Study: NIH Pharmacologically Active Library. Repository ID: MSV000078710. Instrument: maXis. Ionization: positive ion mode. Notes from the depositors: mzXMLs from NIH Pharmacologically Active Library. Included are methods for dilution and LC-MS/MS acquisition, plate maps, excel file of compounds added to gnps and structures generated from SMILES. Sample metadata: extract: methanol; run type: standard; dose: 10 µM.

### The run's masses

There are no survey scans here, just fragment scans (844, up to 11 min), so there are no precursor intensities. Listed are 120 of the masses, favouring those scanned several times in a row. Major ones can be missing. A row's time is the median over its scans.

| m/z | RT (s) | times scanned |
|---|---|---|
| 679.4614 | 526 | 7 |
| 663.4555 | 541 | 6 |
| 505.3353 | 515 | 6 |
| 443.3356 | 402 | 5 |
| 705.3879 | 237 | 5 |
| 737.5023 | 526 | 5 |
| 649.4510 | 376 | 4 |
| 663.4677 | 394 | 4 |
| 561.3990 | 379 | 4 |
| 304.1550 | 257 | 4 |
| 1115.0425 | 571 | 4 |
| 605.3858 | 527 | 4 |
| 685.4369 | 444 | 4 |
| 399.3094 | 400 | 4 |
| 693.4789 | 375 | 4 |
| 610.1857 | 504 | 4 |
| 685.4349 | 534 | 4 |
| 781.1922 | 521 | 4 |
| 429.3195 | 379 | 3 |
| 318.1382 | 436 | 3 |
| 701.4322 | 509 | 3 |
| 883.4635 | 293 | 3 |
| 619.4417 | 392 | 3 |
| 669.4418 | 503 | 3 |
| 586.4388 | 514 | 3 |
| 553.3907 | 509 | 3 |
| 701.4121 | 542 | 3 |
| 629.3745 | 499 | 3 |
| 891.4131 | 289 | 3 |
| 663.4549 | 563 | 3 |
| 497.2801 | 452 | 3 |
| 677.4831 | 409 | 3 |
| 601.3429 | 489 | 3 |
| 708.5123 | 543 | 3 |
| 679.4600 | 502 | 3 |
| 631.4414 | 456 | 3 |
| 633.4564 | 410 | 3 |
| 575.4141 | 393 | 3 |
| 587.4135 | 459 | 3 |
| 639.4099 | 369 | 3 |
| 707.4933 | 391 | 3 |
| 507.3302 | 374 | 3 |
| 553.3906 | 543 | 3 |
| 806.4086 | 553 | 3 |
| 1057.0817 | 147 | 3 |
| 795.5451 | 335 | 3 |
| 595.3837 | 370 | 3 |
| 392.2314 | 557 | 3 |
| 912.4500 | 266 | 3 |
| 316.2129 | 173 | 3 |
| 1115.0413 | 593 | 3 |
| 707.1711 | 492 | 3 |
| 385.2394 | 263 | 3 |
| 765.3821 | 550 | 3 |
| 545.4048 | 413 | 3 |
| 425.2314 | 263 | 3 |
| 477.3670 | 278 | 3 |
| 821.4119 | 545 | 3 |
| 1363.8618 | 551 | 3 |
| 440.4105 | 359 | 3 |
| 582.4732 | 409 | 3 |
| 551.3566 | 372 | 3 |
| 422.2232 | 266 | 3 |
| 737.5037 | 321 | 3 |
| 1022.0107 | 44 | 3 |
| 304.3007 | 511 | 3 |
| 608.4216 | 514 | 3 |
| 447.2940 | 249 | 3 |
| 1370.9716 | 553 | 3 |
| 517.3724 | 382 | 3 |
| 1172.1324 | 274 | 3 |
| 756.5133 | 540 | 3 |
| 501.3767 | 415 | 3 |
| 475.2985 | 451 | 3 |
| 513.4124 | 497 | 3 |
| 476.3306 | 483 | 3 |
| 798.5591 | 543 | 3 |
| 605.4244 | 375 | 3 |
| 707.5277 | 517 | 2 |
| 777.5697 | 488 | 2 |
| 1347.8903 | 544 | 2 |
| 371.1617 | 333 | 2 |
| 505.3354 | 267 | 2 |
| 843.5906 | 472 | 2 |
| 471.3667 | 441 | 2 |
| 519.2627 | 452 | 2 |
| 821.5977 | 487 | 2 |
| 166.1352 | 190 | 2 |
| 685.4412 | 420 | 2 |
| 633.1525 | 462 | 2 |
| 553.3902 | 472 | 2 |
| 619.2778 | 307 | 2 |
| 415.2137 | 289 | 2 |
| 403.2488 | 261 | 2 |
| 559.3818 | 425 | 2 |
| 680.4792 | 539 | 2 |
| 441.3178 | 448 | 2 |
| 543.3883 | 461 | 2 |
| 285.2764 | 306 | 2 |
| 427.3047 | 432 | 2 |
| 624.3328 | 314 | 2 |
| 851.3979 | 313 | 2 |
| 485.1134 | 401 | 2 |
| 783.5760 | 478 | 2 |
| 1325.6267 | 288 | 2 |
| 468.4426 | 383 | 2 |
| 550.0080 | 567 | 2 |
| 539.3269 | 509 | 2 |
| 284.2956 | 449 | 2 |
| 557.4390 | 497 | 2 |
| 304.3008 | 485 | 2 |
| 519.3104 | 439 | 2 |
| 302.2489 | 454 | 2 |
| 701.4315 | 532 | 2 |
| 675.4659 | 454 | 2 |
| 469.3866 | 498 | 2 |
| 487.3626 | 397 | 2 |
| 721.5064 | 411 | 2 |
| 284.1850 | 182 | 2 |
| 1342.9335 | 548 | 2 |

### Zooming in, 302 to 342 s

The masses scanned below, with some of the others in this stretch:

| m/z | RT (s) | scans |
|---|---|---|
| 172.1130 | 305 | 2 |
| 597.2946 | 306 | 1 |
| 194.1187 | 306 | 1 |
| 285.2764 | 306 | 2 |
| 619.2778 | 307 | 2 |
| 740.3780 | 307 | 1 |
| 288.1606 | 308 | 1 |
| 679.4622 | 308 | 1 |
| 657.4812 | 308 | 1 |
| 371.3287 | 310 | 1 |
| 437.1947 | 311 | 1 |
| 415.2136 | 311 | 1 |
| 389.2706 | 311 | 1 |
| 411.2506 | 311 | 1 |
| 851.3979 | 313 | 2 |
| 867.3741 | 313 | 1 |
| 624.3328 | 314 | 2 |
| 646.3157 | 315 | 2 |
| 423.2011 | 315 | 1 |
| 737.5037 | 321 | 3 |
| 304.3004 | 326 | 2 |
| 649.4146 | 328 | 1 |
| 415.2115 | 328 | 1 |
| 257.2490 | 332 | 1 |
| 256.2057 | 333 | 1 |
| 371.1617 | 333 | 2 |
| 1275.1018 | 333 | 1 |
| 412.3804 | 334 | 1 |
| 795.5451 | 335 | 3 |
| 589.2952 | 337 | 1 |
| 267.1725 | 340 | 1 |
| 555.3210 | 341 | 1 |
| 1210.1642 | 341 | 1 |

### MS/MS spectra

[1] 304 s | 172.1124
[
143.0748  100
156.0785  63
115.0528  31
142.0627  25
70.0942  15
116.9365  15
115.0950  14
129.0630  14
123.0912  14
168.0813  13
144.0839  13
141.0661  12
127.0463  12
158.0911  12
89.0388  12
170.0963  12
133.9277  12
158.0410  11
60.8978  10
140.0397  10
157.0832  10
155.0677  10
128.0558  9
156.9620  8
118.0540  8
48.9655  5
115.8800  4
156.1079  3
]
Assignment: Tentative composition C12H14N+. Much of the strong signal is not assigned to this ion.

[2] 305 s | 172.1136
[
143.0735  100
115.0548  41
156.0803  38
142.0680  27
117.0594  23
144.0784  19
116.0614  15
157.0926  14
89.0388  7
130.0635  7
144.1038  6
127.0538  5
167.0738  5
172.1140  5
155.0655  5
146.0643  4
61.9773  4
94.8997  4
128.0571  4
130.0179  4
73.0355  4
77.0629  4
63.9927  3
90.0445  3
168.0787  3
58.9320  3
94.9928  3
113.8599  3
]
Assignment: Likely formula C12H13N ([M+H]+, ion C12H14N+).
Fragment ions:
156.0803 C11H10N+ loss of CH4
130.0635 C9H8N+ loss of C3H6
127.0538 C10H7+ loss of C2H7N
115.0548 C9H7+ loss of C3H7N
89.0388 C7H5+ loss of C5H9N

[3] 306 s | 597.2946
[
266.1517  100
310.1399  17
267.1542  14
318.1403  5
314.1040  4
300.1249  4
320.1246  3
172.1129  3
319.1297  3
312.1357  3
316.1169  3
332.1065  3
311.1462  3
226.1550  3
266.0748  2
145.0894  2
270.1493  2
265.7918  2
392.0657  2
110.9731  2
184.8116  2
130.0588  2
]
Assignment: Tentatively Etodolac, CCc1cccc2c3c([nH]c12)C(CC)(CC(=O)O)OCC3 or a related isomer (C17H21NO3, [2M+Na]+). Class: Indoles and derivatives. Another ion of the same compound would help confirm this.

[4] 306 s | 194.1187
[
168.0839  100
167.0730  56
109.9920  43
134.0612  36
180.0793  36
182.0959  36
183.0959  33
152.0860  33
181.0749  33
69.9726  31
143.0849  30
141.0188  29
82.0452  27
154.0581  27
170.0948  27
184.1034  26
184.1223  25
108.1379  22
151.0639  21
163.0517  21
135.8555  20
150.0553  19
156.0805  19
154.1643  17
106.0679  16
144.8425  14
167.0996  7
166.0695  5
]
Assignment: The ion is C11H16NO2+. A better scan would help confirm this. Much of the strong signal is not assigned to this ion.

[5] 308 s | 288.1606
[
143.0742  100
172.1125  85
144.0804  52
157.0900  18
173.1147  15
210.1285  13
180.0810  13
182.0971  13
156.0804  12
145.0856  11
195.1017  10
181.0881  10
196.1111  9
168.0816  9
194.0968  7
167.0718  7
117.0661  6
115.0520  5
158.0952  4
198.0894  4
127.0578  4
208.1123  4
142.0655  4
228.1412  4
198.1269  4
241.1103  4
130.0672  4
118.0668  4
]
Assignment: Tentatively Etodolac, CCc1cccc2c3c([nH]c12)C(CC)(CC(=O)O)OCC3 or a related isomer (C17H21NO3, [M+H]+). Class: Indoles and derivatives.
Structure candidates for C17H21NO3 [M+H]+, most likely first:
Etodolac, CCc1cccc2c3c([nH]c12)C(CC)(CC(=O)O)OCC3: 0.18
CCc1cccc2c3c([nH]c12)C(CC)(COC=O)OCC3: 0.04
CCc1cccc2c3c([nH]c12)C(C(C)CC(=O)O)OCC3: 0.04
other: 0.74
Fragment ions:
210.1285 C15H16N+ loss of C2H6O3
208.1123 C15H14N+
198.0894 C13H12NO+ loss of C4H10O2
196.1111 C14H14N+ loss of C3H8O3
195.1017 C11H15O3+ loss of C6H7N
194.0968 C14H12N+
182.0971 C13H12N+
172.1125 C12H14N+
168.0816 C12H10N+
156.0804 C11H10N+
144.0804 C10H10N+
142.0655 C10H8N+
115.0520 C9H7+

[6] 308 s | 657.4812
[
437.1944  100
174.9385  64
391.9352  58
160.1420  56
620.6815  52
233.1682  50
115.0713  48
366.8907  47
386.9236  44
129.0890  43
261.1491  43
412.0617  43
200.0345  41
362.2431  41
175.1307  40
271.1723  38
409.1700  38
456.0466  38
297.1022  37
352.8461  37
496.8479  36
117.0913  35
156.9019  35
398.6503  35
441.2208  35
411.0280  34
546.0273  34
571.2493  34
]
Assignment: Tentative composition C33H69O12+. This spectrum alone may not be enough to confirm it. Much of the strong signal is not assigned to this ion.

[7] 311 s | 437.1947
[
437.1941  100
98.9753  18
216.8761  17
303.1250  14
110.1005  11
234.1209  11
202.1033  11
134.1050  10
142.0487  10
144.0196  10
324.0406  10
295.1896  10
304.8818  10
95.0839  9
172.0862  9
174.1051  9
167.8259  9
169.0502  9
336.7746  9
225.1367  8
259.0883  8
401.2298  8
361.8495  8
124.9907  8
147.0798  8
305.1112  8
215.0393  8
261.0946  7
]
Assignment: Tentative composition C24H30NaO6+. Another ion of the same compound would help confirm this.

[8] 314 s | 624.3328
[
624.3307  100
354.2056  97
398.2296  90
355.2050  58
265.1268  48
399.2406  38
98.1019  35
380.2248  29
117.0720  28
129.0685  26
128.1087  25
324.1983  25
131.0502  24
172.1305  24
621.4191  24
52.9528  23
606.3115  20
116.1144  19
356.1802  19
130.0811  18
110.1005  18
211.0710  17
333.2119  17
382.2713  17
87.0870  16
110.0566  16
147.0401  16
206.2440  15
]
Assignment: Likely CCCN(CC(O)COc1ccccc1C(=O)CCc1ccccc1)CC(O)COc1ccccc1C(=O)CCc1ccccc1 (C39H45NO6, [M+H]+).
Structure candidates for C39H45NO6 [M+H]+, most likely first:
CCCN(CC(O)COc1ccccc1C(=O)CCc1ccccc1)CC(O)COc1ccccc1C(=O)CCc1ccccc1: 0.72
other: 0.28
Fragment ions:
624.3307 precursor
398.2296 C24H32NO4+ (*CC(O)CN(CCC)CC(O)COc1ccccc1C(=O)CCc1ccccc1)
382.2713 C25H36NO2+
380.2248 C24H30NO3+
355.2050 C26H27O+
354.2056 C22H28NO3+ (*CN(CCC)CC(O)COc1ccccc1C(=O)CCc1ccccc1)
324.1983 C21H26NO2+
131.0502 C9H7O+
129.0685 C10H9+

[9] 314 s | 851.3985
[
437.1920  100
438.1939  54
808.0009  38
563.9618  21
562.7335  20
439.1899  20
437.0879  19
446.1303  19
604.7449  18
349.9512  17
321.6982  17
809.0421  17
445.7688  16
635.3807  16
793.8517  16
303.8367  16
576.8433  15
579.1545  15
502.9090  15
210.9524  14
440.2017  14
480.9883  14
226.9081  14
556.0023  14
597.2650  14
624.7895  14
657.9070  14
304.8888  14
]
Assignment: Tentative composition C48H60NaO12+. A better scan would help confirm this. Much of the strong signal is not assigned to this ion.

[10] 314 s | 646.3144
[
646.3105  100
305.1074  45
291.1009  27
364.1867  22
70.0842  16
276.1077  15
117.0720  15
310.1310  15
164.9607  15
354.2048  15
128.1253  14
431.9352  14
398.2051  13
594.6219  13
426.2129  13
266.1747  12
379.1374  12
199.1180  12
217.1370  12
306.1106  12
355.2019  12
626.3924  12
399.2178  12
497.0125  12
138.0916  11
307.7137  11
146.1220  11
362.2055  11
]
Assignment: Comes out with scan 8, and together they fit one molecule, C39H45NO6, as [M+H]+ there and [M+Na]+ here. So this ion is probably C39H45NNaO6+.

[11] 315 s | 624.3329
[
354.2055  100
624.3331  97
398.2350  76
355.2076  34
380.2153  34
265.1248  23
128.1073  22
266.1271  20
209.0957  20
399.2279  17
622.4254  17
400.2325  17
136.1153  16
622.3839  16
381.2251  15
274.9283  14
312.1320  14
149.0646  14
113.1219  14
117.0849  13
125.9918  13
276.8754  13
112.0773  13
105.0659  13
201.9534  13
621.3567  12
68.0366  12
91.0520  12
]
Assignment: Tentatively CCCN(CC(O)COc1ccccc1C(=O)CCc1ccccc1)CC(O)COc1ccccc1C(=O)CCc1ccccc1 (C39H45NO6, [M+H]+). A better scan would help confirm this.
Structure candidates for C39H45NO6 [M+H]+, most likely first:
CCCN(CC(O)COc1ccccc1C(=O)CCc1ccccc1)CC(O)COc1ccccc1C(=O)CCc1ccccc1: 0.66
other: 0.34
Fragment ions:
624.3331 precursor
399.2279 C28H31O2+
398.2350 C24H32NO4+
381.2251 C21H33O6+
354.2055 C22H28NO3+
209.0957 C15H13O+
128.1073 C7H14NO+
112.0773 C6H10NO+

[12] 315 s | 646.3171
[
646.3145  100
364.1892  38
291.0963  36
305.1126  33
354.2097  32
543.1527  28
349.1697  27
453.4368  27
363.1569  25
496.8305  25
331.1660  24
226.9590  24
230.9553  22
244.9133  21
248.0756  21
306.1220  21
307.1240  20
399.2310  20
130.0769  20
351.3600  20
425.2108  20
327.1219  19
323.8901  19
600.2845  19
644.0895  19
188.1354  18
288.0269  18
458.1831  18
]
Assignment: Comes out with scan 8, and together they fit one molecule, C39H45NO6, as [M+H]+ there and [M+Na]+ here. The ion is then C39H45NNaO6+.

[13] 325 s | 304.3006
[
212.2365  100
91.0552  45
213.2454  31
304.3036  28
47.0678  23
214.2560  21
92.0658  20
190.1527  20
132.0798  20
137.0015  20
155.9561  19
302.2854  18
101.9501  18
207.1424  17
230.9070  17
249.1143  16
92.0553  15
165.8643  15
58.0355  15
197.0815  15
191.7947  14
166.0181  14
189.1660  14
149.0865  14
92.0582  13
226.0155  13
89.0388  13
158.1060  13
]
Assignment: Tentatively Benzododecinium, CCCCCCCCCCCC[N+](C)(C)Cc1ccccc1 or a related isomer (C21H38N, [M]+). Much of the strong signal is not assigned to this ion.

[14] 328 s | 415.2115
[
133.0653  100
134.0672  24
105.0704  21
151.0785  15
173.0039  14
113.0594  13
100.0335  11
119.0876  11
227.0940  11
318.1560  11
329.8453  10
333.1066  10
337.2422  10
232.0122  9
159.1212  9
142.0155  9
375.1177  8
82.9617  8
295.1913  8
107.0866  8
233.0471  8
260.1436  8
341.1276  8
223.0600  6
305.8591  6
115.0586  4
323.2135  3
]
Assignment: Likely formula C22H32O6 ([M+Na]+, ion C22H32NaO6+). A better scan would help confirm this.
Structure candidates for C22H32O6 [M+Na]+, most likely first:
CC(=O)OCC(=CC(=O)O)CCC1C(C=O)=CC(O)C2C(C)(C)CCCC12C: 0.24
other: 0.76
Fragment ions:
295.1913 C17H27O4+
223.0600 C11H11O5+
173.0039 C4H6NaO6+
133.0653 C9H9O+
113.0594 C6H9O2+
107.0866 C8H11+
105.0704 C8H9+

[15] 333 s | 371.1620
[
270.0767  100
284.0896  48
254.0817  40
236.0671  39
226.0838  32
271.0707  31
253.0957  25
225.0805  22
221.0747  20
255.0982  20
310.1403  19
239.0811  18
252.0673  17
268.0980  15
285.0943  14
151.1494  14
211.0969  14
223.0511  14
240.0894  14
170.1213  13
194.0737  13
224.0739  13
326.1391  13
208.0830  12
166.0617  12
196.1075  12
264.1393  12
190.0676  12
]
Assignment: Tentatively Dehydronitrosonisoldipine, COC(=O)c1c(C)nc(C)c(C(=O)OCC(C)C)c1-c1ccccc1N=O (C20H22N2O5, [M+H]+). Class: Benzene and substituted derivatives.
Structure candidates, most likely first:
Dehydronitrosonisoldipine, COC(=O)c1c(C)nc(C)c(C(=O)OCC(C)C)c1-c1ccccc1N=O as [M+H]+: 0.52
Nisoldipine, COC(=O)C1=C(C)NC(C)=C(C(=O)OCC(C)C)C1c1ccccc1[N+](=O)[O-] as [M+H-H2O]+: 0.15
Cc1nc(C)c(C(=O)OC(C)C(C)C)c(-c2ccccc2N=O)c1C(=O)O as [M+H]+: 0.07
other: 0.26
Fragment ions:
326.1391 C19H20NO4+ loss of CH3NO
310.1403 C19H20NO3+ loss of CH3NO2
284.0896 C16H14NO4+ loss of C4H9NO
271.0707 C14H11N2O4+
270.0767 C15H12NO4+
268.0980 C16H14NO3+
264.1393 C18H18NO+
254.0817 C15H12NO3+
253.0957 C15H13N2O2+
239.0811 C14H11N2O2+
226.0838 C14H12NO2+
211.0969 C11H15O4+

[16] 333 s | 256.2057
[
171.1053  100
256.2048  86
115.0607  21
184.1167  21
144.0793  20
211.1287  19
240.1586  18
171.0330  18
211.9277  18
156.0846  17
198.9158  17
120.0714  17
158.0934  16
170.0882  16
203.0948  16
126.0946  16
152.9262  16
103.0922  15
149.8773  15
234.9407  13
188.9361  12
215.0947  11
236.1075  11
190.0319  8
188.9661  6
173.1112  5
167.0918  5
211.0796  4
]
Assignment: Tentative composition C18H26N+. Much of the strong signal is not assigned to this ion.

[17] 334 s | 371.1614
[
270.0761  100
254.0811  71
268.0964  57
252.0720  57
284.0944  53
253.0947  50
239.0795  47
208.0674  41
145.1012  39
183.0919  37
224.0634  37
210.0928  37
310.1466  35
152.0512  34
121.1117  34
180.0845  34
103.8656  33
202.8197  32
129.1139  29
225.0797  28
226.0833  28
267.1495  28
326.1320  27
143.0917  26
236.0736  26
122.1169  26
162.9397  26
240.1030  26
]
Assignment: Tentative composition C20H23N2O5+.
Fragment ions:
270.0761 C15H12NO4+
268.0964 C16H14NO3+
267.1495 C17H19N2O+
254.0811 C15H12NO3+
253.0947 C15H13N2O2+
240.1030 C15H14NO2+
239.0795 C14H11N2O2+
210.0928 C14H12NO+
183.0919 C12H11N2+
180.0845 C6H14NO5+
145.1012 C11H13+

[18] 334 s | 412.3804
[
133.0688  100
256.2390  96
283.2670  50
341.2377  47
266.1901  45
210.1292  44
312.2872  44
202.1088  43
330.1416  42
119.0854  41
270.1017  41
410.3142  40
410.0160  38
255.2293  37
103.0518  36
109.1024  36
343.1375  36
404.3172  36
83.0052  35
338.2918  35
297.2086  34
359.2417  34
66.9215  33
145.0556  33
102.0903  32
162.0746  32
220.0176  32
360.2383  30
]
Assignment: Tentative composition C25H50NO3+. A better scan would help confirm this. Much of the strong signal is not assigned to this ion.

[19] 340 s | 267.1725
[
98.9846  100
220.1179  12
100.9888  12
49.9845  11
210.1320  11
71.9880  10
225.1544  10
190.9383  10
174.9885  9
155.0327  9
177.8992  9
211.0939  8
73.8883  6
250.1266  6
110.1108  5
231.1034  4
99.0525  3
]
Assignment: Tentative composition C12H28O4P+.
Fragment ions:
98.9846 H4O4P+

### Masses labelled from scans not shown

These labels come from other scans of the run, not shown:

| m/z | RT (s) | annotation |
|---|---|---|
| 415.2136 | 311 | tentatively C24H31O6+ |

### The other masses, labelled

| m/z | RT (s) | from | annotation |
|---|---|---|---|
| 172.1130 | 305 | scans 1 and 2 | probably C12H13N [M+H]+ |
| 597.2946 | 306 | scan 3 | tentatively Etodolac or an isomer, C17H21NO3 [2M+Na]+ |
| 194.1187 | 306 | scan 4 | probably C11H16NO2+ (the spectrum may be mixed) |
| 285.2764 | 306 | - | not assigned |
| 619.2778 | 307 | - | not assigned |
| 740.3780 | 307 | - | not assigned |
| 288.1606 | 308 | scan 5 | tentatively Etodolac or an isomer, C17H21NO3 [M+H]+ |
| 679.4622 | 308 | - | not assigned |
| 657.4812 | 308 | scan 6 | tentatively C33H69O12+ (the spectrum may be mixed) |
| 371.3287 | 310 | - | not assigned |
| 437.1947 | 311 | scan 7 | tentatively C24H30NaO6+ |
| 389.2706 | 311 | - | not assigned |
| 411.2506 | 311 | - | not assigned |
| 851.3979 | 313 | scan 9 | tentatively C48H60NaO12+ (the spectrum may be mixed) |
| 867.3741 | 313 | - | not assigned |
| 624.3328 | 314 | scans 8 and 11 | likely CCCN(CC(O)COc1ccccc1C(=O)CCc1ccccc1)CC(O)COc1ccccc1C(=O)CCc1ccccc1, C39H45NO6 [M+H]+ |
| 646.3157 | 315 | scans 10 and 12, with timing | probably [M+Na]+ of the molecule that gives 624.3328 (C39H45NO6) |
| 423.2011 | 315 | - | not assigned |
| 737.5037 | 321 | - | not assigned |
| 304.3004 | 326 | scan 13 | tentatively Benzododecinium or an isomer, C21H38N [M]+ (the spectrum may be mixed), usually a lab contaminant |
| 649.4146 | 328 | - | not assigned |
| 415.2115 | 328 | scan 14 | probably C22H32O6 [M+Na]+ |
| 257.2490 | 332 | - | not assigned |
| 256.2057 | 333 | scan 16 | tentatively C18H26N+ (the spectrum may be mixed) |
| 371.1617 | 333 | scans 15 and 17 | tentatively Dehydronitrosonisoldipine, C20H22N2O5 [M+H]+ |
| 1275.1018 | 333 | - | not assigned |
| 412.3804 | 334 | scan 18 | tentatively C25H50NO3+ (the spectrum may be mixed) |
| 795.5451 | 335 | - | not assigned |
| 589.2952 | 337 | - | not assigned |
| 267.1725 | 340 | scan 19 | tentatively C12H28O4P+ |
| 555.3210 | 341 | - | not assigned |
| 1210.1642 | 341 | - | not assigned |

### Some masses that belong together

- At 314 s, 2 masses probably come from one molecule, likely CCCN(CC(O)COc1ccccc1C(=O)CCc1ccccc1)CC(O)COc1ccccc1C(=O)CCc1ccccc1 (C39H45NO6): 624.3328 [M+H]+ and 646.3157 [M+Na]+.